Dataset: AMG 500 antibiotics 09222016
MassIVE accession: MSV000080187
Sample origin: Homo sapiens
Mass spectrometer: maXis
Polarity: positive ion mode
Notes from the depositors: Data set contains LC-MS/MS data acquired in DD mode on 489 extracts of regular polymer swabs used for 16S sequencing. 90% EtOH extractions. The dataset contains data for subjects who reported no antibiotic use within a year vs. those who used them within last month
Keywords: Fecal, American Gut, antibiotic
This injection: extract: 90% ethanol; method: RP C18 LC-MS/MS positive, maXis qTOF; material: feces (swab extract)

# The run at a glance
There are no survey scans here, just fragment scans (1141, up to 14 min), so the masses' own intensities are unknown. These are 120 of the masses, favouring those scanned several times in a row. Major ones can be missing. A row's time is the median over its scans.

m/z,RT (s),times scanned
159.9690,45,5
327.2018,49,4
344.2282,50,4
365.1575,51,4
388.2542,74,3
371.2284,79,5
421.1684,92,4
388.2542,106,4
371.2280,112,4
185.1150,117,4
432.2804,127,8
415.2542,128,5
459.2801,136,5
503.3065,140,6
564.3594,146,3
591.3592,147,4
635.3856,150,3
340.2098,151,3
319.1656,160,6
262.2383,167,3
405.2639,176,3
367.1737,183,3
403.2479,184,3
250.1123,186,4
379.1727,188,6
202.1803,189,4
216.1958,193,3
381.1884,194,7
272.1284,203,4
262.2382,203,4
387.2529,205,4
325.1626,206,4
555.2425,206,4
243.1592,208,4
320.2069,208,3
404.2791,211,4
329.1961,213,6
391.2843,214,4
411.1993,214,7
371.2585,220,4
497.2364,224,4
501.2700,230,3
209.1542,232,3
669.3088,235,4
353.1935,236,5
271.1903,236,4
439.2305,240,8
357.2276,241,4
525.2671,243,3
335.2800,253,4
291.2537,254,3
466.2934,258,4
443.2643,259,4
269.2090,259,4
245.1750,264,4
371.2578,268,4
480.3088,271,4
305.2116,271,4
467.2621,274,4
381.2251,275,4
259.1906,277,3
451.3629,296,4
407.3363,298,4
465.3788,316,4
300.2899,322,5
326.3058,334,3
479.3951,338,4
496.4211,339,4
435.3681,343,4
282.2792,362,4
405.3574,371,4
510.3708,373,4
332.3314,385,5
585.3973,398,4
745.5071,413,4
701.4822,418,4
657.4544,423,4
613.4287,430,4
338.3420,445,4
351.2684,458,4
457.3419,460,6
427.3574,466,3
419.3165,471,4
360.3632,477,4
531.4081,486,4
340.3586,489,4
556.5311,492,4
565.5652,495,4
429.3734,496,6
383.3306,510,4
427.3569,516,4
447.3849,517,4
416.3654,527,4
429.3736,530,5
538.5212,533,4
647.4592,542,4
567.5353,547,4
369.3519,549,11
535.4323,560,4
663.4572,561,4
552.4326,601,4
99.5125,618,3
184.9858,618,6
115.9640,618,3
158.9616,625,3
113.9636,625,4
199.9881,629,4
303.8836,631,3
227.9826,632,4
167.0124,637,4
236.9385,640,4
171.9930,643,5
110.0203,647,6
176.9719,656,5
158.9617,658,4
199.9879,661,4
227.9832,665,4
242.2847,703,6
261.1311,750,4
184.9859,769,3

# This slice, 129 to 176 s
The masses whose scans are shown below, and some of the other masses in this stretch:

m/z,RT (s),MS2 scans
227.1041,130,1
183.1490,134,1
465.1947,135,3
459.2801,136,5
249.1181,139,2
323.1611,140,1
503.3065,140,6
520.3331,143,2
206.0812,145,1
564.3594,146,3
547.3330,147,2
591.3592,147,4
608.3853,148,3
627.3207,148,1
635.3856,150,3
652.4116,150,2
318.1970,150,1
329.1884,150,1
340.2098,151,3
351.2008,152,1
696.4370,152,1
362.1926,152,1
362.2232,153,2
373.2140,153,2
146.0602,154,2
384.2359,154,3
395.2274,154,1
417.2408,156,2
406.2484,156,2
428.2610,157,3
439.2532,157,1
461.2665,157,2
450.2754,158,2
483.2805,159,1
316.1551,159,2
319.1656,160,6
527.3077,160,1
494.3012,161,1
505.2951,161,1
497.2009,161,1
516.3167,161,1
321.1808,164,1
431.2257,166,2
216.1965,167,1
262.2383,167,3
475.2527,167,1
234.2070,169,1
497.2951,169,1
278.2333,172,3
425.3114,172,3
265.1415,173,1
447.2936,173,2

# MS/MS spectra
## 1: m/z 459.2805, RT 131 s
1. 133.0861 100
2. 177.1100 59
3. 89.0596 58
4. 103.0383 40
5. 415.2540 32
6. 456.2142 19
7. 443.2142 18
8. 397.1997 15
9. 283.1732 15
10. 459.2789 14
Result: Likely decaethylene glycol, OCCOCCOCCOCCOCCOCCOCCOCCOCCOCCO (C20H42O11, [M+H]+). Class: Organooxygen compounds.
Fragment ions: 459.2789: C20H43O11+ precursor; 415.2540: C18H39O10+ (loss of C2H4O); 283.1732: C12H27O7+ (loss of C8H16O4); 133.0861: C6H13O3+; 103.0383: C4H7O3+; 89.0596: C4H9O2+
Structure candidates for C20H42O11 [M+H]+, most likely first: decaethylene glycol, OCCOCCOCCOCCOCCOCCOCCOCCOCCOCCO (82%); other (18%)

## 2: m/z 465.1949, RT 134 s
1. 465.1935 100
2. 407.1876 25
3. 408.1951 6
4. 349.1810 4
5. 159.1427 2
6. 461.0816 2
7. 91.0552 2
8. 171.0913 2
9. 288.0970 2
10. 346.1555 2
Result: By mass alone: 171.0913 C11H11N2+, 91.0552 C7H7+.

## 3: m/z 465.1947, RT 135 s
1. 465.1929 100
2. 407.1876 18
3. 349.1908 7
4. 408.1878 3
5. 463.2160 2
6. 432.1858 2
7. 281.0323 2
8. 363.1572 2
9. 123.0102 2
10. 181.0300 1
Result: No annotation.

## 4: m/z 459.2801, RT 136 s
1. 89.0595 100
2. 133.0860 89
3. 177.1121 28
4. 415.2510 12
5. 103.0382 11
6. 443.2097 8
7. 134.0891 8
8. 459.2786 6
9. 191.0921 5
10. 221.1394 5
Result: Composition C20H43O11+; not identified further. Class: Organooxygen compounds.
Fragment ions: 459.2786: C20H43O11+ precursor; 415.2510: C18H39O10+ (loss of C2H4O); 221.1394: C10H21O5+; 191.0921: C8H15O5+; 177.1121: C8H17O4+; 133.0860: C6H13O3+; 103.0382: C4H7O3+; 89.0595: C4H9O2+

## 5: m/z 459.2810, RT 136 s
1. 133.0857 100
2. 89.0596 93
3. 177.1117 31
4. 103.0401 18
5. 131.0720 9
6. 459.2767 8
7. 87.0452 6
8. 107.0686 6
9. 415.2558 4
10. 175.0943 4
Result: Likely decaethylene glycol, OCCOCCOCCOCCOCCOCCOCCOCCOCCOCCO (C20H42O11, [M+H]+). Class: Organooxygen compounds.
Fragment ions: 459.2767: C20H43O11+ precursor; 415.2558: C18H39O10+ (loss of C2H4O); 177.1117: C8H17O4+; 133.0857: C6H13O3+; 89.0596: C4H9O2+
Structure candidates for C20H42O11 [M+H]+, most likely first: decaethylene glycol, OCCOCCOCCOCCOCCOCCOCCOCCOCCOCCO (88%); other (12%)

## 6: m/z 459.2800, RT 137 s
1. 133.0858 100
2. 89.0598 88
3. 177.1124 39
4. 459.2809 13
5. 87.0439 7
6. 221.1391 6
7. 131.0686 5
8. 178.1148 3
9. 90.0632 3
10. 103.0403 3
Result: Level 3: C20H42O11 | [M+H]+ | decaethylene glycol or isomer | OCCOCCOCCOCCOCCOCCOCCOCCOCCOCCO.
Fragment ions: 459.2809: C20H43O11+ precursor; 221.1391: C10H21O5+; 177.1124: C8H17O4+; 133.0858: C6H13O3+; 89.0598: C4H9O2+; 87.0439: C4H7O2+

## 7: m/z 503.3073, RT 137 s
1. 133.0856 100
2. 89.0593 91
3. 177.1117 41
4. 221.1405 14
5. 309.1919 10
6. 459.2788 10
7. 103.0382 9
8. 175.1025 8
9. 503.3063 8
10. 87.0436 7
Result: Level 3: C22H46O12 | [M+H]+ | undecaethylene glycol or isomer | OCCOCCOCCOCCOCCOCCOCCOCCOCCOCCOCCO.
Fragment ions: 503.3063: C22H47O12+ precursor; 177.1117: C8H17O4+; 133.0856: C6H13O3+; 89.0593: C4H9O2+; 87.0436: C4H7O2+

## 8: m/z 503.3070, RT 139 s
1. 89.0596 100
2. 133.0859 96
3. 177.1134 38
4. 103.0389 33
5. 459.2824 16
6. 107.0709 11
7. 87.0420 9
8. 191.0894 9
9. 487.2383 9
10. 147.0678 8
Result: C22H46O12, seen as [M+H]+; assigned to undecaethylene glycol, OCCOCCOCCOCCOCCOCCOCCOCCOCCOCCOCCO. Class: Organooxygen compounds.
Fragment ions: 459.2824: C20H43O11+ (loss of C2H4O); 133.0859: C6H13O3+; 107.0709: C4H11O3+; 103.0389: C4H7O3+; 89.0596: C4H9O2+
Structure candidates for C22H46O12 [M+H]+, most likely first: undecaethylene glycol, OCCOCCOCCOCCOCCOCCOCCOCCOCCOCCOCCO (91%); other (9%)

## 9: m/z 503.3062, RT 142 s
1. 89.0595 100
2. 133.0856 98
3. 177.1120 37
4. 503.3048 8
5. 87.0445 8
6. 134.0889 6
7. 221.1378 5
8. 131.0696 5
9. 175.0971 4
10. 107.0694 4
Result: C22H46O12, seen as [M+H]+. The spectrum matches undecaethylene glycol, OCCOCCOCCOCCOCCOCCOCCOCCOCCOCCOCCO (MSI level 2).
Fragment ions: 503.3048: C22H47O12+ precursor; 221.1378: C10H21O5+; 177.1120: C8H17O4+; 175.0971: C8H15O4+; 133.0856: C6H13O3+; 131.0696: C6H11O3+; 107.0694: C4H11O3+; 89.0595: C4H9O2+; 87.0445: C4H7O2+

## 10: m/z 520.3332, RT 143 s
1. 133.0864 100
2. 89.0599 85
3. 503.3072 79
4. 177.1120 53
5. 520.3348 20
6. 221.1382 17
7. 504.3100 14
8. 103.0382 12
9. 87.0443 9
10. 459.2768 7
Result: Comes out with scan 8, and together they fit one molecule, C22H46O12, as [M+H]+ there and [M+NH4]+ here. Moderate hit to undecaethylene glycol, C(O)COCCOCCOCCOCCOCCOCCOCCOCCOCCOCCO; C22H46O12 as [M+NH4]+. The formula is firmer than the structure. (Organooxygen compounds).
Fragment ions: 520.3348: C22H50NO12+ precursor; 503.3072: C22H47O12+ (loss of NH3); 221.1382: C10H21O5+; 177.1120: C8H17O4+; 133.0864: C6H13O3+; 89.0599: C4H9O2+; 87.0443: C4H7O2+

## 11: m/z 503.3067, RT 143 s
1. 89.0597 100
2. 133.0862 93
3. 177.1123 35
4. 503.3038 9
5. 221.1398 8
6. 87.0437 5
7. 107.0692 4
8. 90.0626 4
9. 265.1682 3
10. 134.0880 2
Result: Neutral formula C22H46O12 ([M+H]+); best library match undecaethylene glycol, SMILES C(COCCOCCO)OCCOCCOCCOCCOCCOCCOCCOCCO.
Fragment ions: 503.3038: C22H47O12+ precursor; 177.1123: C8H17O4+; 133.0862: C6H13O3+; 107.0692: C4H11O3+; 89.0597: C4H9O2+; 87.0437: C4H7O2+

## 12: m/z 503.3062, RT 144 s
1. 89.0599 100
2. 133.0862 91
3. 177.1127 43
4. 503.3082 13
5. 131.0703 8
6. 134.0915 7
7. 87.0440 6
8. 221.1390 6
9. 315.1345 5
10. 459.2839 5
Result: Neutral formula C22H46O12 ([M+H]+); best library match undecaethylene glycol, SMILES OCCOCCOCCOCCOCCOCCOCCOCCOCCOCCOCCO. Compound class: Organic oxygen compounds / Organooxygen compounds.
Fragment ions: 503.3082: C22H47O12+ precursor; 221.1390: C10H21O5+; 177.1127: C8H17O4+; 133.0862: C6H13O3+; 131.0703: C6H11O3+; 89.0599: C4H9O2+; 87.0440: C4H7O2+

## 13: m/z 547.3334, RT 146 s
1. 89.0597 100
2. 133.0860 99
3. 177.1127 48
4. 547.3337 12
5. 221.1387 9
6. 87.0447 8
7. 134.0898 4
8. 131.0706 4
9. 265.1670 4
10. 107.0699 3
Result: Likely dodecaethylene glycol, OCCOCCOCCOCCOCCOCCOCCOCCOCCOCCOCCOCCO (C24H50O13, [M+H]+). Class: Organooxygen compounds.
Fragment ions: 547.3337: C24H51O13+ precursor; 221.1387: C10H21O5+; 177.1127: C8H17O4+; 133.0860: C6H13O3+; 131.0706: C6H11O3+; 89.0597: C4H9O2+; 87.0447: C4H7O2+
Structure candidates for C24H50O13 [M+H]+, most likely first: dodecaethylene glycol, OCCOCCOCCOCCOCCOCCOCCOCCOCCOCCOCCOCCO (71%); other (29%)

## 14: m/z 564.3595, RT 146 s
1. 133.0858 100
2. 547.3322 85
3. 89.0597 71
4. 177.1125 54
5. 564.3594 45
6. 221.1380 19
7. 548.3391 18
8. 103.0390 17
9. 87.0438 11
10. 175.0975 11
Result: Appears at about the same time as scan 13, and the two masses fit one molecule, C24H50O13, as [M+H]+ there and [M+NH4]+ here. Tentative: dodecaethylene glycol (C24H50O13, [M+NH4]+), OCCOCCOCCOCCOCCOCCOCCOCCOCCOCCOCCOCCO, or a close isomer.
Fragment ions: 564.3594: C24H54NO13+ precursor; 547.3322: C24H51O13+ (loss of NH3); 221.1380: C10H21O5+; 177.1125: C8H17O4+; 175.0975: C8H15O4+; 133.0858: C6H13O3+; 89.0597: C4H9O2+; 87.0438: C4H7O2+

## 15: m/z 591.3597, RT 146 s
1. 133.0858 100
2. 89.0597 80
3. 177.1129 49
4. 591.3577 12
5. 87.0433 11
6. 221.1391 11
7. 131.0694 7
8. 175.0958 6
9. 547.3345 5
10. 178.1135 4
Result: C26H54O14, seen as [M+H]+. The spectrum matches HO-PEG13-OH, OCCOCCOCCOCCOCCOCCOCCOCCOCCOCCOCCOCCOCCO (MSI level 2).
Fragment ions: 591.3577: C26H55O14+ precursor; 221.1391: C10H21O5+; 177.1129: C8H17O4+; 175.0958: C8H15O4+; 133.0858: C6H13O3+; 131.0694: C6H11O3+; 89.0597: C4H9O2+; 87.0433: C4H7O2+

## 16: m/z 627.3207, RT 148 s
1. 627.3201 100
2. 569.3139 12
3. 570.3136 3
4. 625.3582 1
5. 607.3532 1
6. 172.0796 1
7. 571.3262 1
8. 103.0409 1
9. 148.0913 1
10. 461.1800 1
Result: No annotation.

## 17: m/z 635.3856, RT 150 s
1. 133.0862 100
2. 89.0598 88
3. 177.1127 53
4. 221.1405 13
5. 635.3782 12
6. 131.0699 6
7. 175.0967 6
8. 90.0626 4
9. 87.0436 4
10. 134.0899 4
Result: Likely HO-PEG14-OH, OCCOCCOCCOCCOCCOCCOCCOCCOCCOCCOCCOCCOCCOCCO (C28H58O15, [M+H]+).
Fragment ions: 635.3782: C28H59O15+ precursor; 177.1127: C8H17O4+; 175.0967: C8H15O4+; 133.0862: C6H13O3+; 131.0699: C6H11O3+; 89.0598: C4H9O2+; 87.0436: C4H7O2+
Structure candidates for C28H58O15 [M+H]+, most likely first: HO-PEG14-OH, OCCOCCOCCOCCOCCOCCOCCOCCOCCOCCOCCOCCOCCOCCO (80%); other (20%)

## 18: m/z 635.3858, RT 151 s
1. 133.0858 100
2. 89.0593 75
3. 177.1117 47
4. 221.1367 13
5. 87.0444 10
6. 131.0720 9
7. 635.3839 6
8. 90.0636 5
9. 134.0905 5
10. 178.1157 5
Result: Likely HO-PEG14-OH, OCCOCCOCCOCCOCCOCCOCCOCCOCCOCCOCCOCCOCCOCCO (C28H58O15, [M+H]+).
Fragment ions: 635.3839: C28H59O15+ precursor; 177.1117: C8H17O4+; 133.0858: C6H13O3+; 89.0593: C4H9O2+; 87.0444: C4H7O2+
Structure candidates for C28H58O15 [M+H]+, most likely first: HO-PEG14-OH, OCCOCCOCCOCCOCCOCCOCCOCCOCCOCCOCCOCCOCCOCCO (79%); other (21%)

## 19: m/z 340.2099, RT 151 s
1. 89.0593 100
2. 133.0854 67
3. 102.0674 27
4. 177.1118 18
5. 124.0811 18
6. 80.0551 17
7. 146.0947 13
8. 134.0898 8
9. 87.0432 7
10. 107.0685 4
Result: By mass alone: 89.0593 C4H9O2+, 87.0432 C4H7O2+. Often a marker: 89.0593 (polyethylene glycol unit); isomers are possible. Tentative formulas, best first: C18H30NO5+ 0.14.

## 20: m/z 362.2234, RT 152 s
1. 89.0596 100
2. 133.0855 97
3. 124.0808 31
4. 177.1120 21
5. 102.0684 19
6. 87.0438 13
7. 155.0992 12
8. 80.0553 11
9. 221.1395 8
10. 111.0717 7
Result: By mass alone: 89.0596 C4H9O2+, 87.0438 C4H7O2+. Often a marker: 89.0596 (polyethylene glycol unit); isomers are possible.

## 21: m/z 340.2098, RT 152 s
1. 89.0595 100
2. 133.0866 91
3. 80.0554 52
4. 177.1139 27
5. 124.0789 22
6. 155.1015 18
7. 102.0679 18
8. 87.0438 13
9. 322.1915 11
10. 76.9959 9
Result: Best ion formula, uncertain: C18H30NO5+. A better scan would help confirm this.
Fragment ions: 87.0438: C4H7O2+

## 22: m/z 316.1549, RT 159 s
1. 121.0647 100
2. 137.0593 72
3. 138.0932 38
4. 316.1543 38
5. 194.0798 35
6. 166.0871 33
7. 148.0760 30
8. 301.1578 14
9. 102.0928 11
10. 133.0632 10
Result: Likely formula C18H21NO4 ([M+H]+, ion C18H22NO4+). Class: Phenols.
Fragment ions: 316.1543: C18H22NO4+ precursor; 194.0798: C10H12NO3+ (loss of C8H10O); 166.0871: C9H12NO2+ (loss of C9H10O2); 148.0760: C9H10NO+ (loss of C9H12O3); 137.0593: C8H9O2+ (loss of C10H13NO2); 121.0647: C8H9O+ (loss of C10H13NO3)
Structure candidates for C18H21NO4 [M+H]+, most likely first: n-dihydroferuloyltyramine, COc1cc(CCC(=O)NCCc2ccc(O)cc2)ccc1O (38%); COc1ccc(CCC(=O)NCCc2ccc(O)c(O)c2)cc1 (5%); other (57%)

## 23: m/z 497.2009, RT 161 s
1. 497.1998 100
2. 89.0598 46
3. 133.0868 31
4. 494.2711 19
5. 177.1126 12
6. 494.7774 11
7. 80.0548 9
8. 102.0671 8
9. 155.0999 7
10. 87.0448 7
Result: By mass alone: 133.0868 C6H13O3+, 89.0598 C4H9O2+, 87.0448 C4H7O2+. Often a marker: 133.0868 (polyethylene glycol unit), 89.0598 (polyethylene glycol unit); isomers are possible.

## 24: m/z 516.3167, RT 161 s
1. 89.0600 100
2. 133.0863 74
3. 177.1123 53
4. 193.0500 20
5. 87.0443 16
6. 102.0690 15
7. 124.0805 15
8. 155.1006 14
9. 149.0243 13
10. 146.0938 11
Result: By mass alone: 133.0863 C6H13O3+, 89.0600 C4H9O2+, 87.0443 C4H7O2+. Often a marker: 133.0863 (polyethylene glycol unit), 89.0600 (polyethylene glycol unit); isomers are possible. Tentative formulas, best first: C26H46NO9+ 0.38.

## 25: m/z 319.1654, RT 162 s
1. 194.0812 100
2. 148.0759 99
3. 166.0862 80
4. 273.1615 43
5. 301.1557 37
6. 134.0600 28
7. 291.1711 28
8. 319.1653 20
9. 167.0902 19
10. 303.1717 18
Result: Likely formula C17H22N2O4 ([M+H]+, ion C17H23N2O4+).
Fragment ions: 319.1653: C17H23N2O4+ precursor; 301.1557: C17H21N2O3+ (loss of H2O); 291.1711: C16H23N2O3+ (loss of CO); 194.0812: C10H12NO3+ (loss of C7H11NO); 166.0862: C9H12NO2+ (loss of C8H11NO2); 148.0759: C9H10NO+ (loss of C8H13NO3); 134.0600: C8H8NO+ (loss of C9H15NO3)

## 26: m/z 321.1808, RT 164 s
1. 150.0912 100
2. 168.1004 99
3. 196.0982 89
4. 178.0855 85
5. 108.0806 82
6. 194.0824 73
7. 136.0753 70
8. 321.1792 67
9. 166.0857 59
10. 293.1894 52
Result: Best ion formula, uncertain: C17H25N2O4+.
Fragment ions: 321.1792: C17H25N2O4+ precursor; 194.0824: C10H12NO3+ (loss of C7H13NO); 178.0855: C10H12NO2+ (loss of C7H13NO2); 166.0857: C9H12NO2+ (loss of C8H13NO2); 150.0912: C9H12NO+ (loss of C8H13NO3); 136.0753: C8H10NO+ (loss of C9H15NO3); 108.0806: C7H10N+

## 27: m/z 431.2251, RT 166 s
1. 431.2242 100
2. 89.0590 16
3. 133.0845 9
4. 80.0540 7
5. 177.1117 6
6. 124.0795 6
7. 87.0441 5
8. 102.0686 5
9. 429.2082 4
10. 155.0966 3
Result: Composition C19H36NaO9+; not identified further. Another ion of the same compound would help confirm this.

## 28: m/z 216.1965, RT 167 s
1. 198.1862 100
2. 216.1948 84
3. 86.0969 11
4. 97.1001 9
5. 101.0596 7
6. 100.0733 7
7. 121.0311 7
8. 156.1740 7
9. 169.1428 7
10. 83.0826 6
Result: Likely formula C12H25NO2 ([M+H]+, ion C12H26NO2+).
Fragment ions: 216.1948: C12H26NO2+ precursor; 198.1862: C12H24NO+ (loss of H2O); 156.1740: C10H22N+ (loss of C2H4O2); 101.0596: C5H9O2+ (loss of C7H17N); 97.1001: C7H13+ (loss of C5H13NO2); 86.0969: C5H12N+ (loss of C7H14O2)

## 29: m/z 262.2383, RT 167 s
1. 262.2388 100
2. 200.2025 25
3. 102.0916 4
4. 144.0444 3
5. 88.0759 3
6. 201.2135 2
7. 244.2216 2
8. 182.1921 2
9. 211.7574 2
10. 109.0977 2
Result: Best ion formula, uncertain: C14H32NO3+. A better scan would help confirm this.

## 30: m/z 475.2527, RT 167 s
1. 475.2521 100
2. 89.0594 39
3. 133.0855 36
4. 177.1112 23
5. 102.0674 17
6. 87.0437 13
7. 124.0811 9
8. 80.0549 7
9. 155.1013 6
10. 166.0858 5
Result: Likely formula C21H40O10 ([M+Na]+, ion C21H40NaO10+). Another ion of the same compound would help confirm this.
Fragment ions: 475.2521: C21H40NaO10+ precursor; 177.1112: C8H17O4+; 133.0855: C6H13O3+; 89.0594: C4H9O2+; 87.0437: C4H7O2+

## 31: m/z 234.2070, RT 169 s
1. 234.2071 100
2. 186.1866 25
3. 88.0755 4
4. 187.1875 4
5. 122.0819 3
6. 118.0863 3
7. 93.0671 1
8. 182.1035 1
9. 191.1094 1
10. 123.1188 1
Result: Composition C12H28NO3+; not identified further. A better scan would help confirm this.

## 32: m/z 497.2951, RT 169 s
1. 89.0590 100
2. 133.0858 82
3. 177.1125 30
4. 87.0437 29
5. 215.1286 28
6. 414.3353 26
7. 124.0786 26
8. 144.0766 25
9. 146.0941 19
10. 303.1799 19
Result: Likely formula C23H44O11 ([M+H]+, ion C23H45O11+). A better scan would help confirm this.
Fragment ions: 303.1799: C15H27O6+ (loss of C8H18O5); 215.1286: C11H19O4+; 177.1125: C8H17O4+; 133.0858: C6H13O3+; 89.0590: C4H9O2+; 87.0437: C4H7O2+
Structure candidates for C23H44O11 [M+H]+, most likely first: O=C(CCCCCCCC(=O)OCCOCCOCCOCCO)OCCOCCOCCO (in silico) (6%); O=C(O)CCCCCCCC(=O)OCCOCCOCCOCCOCCOCCOCCO (in silico) (4%); other (90%)

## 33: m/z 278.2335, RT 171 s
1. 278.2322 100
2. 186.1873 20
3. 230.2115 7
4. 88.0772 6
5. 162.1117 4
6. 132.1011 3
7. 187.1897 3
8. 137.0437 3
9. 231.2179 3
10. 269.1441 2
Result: Best ion formula, uncertain: C14H32NO4+. A better scan would help confirm this.

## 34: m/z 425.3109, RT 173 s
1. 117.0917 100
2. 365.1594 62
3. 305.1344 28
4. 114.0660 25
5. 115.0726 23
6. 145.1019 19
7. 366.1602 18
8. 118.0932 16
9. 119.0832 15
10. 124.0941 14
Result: Tentatively PPG (7), CC(O)COC(C)COC(C)COC(C)COC(C)COC(C)COC(C)CO (C21H44O8, [M+H]+).

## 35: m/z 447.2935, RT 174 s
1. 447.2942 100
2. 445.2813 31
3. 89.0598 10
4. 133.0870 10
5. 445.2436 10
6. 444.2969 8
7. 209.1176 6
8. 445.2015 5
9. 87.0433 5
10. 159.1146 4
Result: Elutes with scan 34, and together they fit one molecule, C21H44O8, as [M+H]+ there and [M+Na]+ here. That would make the ion C21H44NaO8+.

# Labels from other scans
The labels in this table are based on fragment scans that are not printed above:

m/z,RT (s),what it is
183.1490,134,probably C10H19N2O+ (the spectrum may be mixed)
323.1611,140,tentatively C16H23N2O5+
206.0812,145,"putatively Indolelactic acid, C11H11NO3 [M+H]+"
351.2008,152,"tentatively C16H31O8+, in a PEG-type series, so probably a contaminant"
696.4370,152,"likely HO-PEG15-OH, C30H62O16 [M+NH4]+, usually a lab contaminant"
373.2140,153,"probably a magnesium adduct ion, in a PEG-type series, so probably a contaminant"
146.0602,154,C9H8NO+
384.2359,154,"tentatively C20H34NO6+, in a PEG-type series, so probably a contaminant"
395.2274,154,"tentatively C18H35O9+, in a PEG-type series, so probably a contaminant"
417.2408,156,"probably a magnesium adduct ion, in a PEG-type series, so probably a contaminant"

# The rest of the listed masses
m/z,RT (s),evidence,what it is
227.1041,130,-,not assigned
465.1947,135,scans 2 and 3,not assigned
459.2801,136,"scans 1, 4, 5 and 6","likely decaethylene glycol, C20H42O11 [M+H]+, usually a lab contaminant"
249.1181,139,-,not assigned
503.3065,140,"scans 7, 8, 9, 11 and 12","undecaethylene glycol, C22H46O12 [M+H]+, usually a lab contaminant"
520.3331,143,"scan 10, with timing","probably [M+NH4]+ of the molecule that gives 503.3065 (undecaethylene glycol), usually a lab contaminant"
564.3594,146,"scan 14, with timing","probably [M+NH4]+ of the molecule that gives 547.3330 (likely dodecaethylene glycol), usually a lab contaminant"
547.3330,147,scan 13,"likely dodecaethylene glycol, C24H50O13 [M+H]+, usually a lab contaminant"
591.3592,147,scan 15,"putatively HO-PEG13-OH, C26H54O14 [M+H]+, usually a lab contaminant"
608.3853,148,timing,"probably [M+NH4]+ of the molecule that gives 591.3592 (putatively HO-PEG13-OH), usually a lab contaminant"
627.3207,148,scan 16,not assigned
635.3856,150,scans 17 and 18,"likely HO-PEG14-OH, C28H58O15 [M+H]+, usually a lab contaminant"
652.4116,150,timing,"probably [M+NH4]+ of the molecule that gives 635.3856 (likely HO-PEG14-OH), usually a lab contaminant"
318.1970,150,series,"probably a PEG-type polymer or detergent, one of a series with steps of C2H4O"
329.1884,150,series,"probably a PEG-type polymer or detergent, one of a series with steps of C2H4O"
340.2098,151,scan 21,"tentatively C18H30NO5+, in a PEG-type series, so probably a contaminant"
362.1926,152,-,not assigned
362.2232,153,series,"probably a PEG-type polymer or detergent, one of a series with steps of C2H4O"
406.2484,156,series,"probably a PEG-type polymer or detergent, one of a series with steps of C2H4O"
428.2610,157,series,"probably a PEG-type polymer or detergent, one of a series with steps of C2H4O"
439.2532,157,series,"probably a PEG-type polymer or detergent, one of a series with steps of C2H4O"
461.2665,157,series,"probably a PEG-type polymer or detergent, one of a series with steps of C2H4O"
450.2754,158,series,"probably a PEG-type polymer or detergent, one of a series with steps of C2H4O"
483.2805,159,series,"probably a PEG-type polymer or detergent, one of a series with steps of C2H4O"
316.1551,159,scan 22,probably C18H21NO4 [M+H]+
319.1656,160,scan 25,probably C17H22N2O4 [M+H]+
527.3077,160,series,"probably a PEG-type polymer or detergent, one of a series with steps of C2H4O"
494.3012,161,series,"probably a PEG-type polymer or detergent, one of a series with steps of C2H4O"
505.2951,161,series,"probably a PEG-type polymer or detergent, one of a series with steps of C2H4O"
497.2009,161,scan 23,not assigned
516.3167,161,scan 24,not assigned
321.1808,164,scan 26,tentatively C17H25N2O4+
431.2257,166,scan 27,probably C19H36NaO9+
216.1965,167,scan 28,probably C12H25NO2 [M+H]+
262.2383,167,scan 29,tentatively C14H32NO3+
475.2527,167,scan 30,probably C21H40O10 [M+Na]+
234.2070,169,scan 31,probably C12H28NO3+
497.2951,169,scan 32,probably C23H44O11 [M+H]+
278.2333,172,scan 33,tentatively C14H32NO4+
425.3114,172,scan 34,"tentatively PPG (7), C21H44O8 [M+H]+, usually a lab contaminant"
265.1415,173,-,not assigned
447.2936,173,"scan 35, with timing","probably [M+Na]+ of the molecule that gives 425.3114 (tentatively PPG (7)), usually a lab contaminant"

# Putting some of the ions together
- At 140 s, 2 masses probably come from one molecule, undecaethylene glycol (C22H46O12), usually a lab contaminant: 503.3065 [M+H]+ and 520.3331 [M+NH4]+.
- At 147 s, 2 masses probably come from one molecule, likely dodecaethylene glycol (C24H50O13), usually a lab contaminant: 547.3330 [M+H]+ and 564.3594 [M+NH4]+.
- At 147 s, 2 masses probably come from one molecule, putatively HO-PEG13-OH (C26H54O14), usually a lab contaminant: 591.3592 [M+H]+ and 608.3853 [M+NH4]+.
- At 150 s, 2 masses probably come from one molecule, likely HO-PEG14-OH (C28H58O15), usually a lab contaminant: 635.3856 [M+H]+ and 652.4116 [M+NH4]+.
- At 172 s, 2 masses probably come from one molecule, tentatively PPG (7) (C21H44O8), usually a lab contaminant: 425.3114 [M+H]+ and 447.2936 [M+Na]+.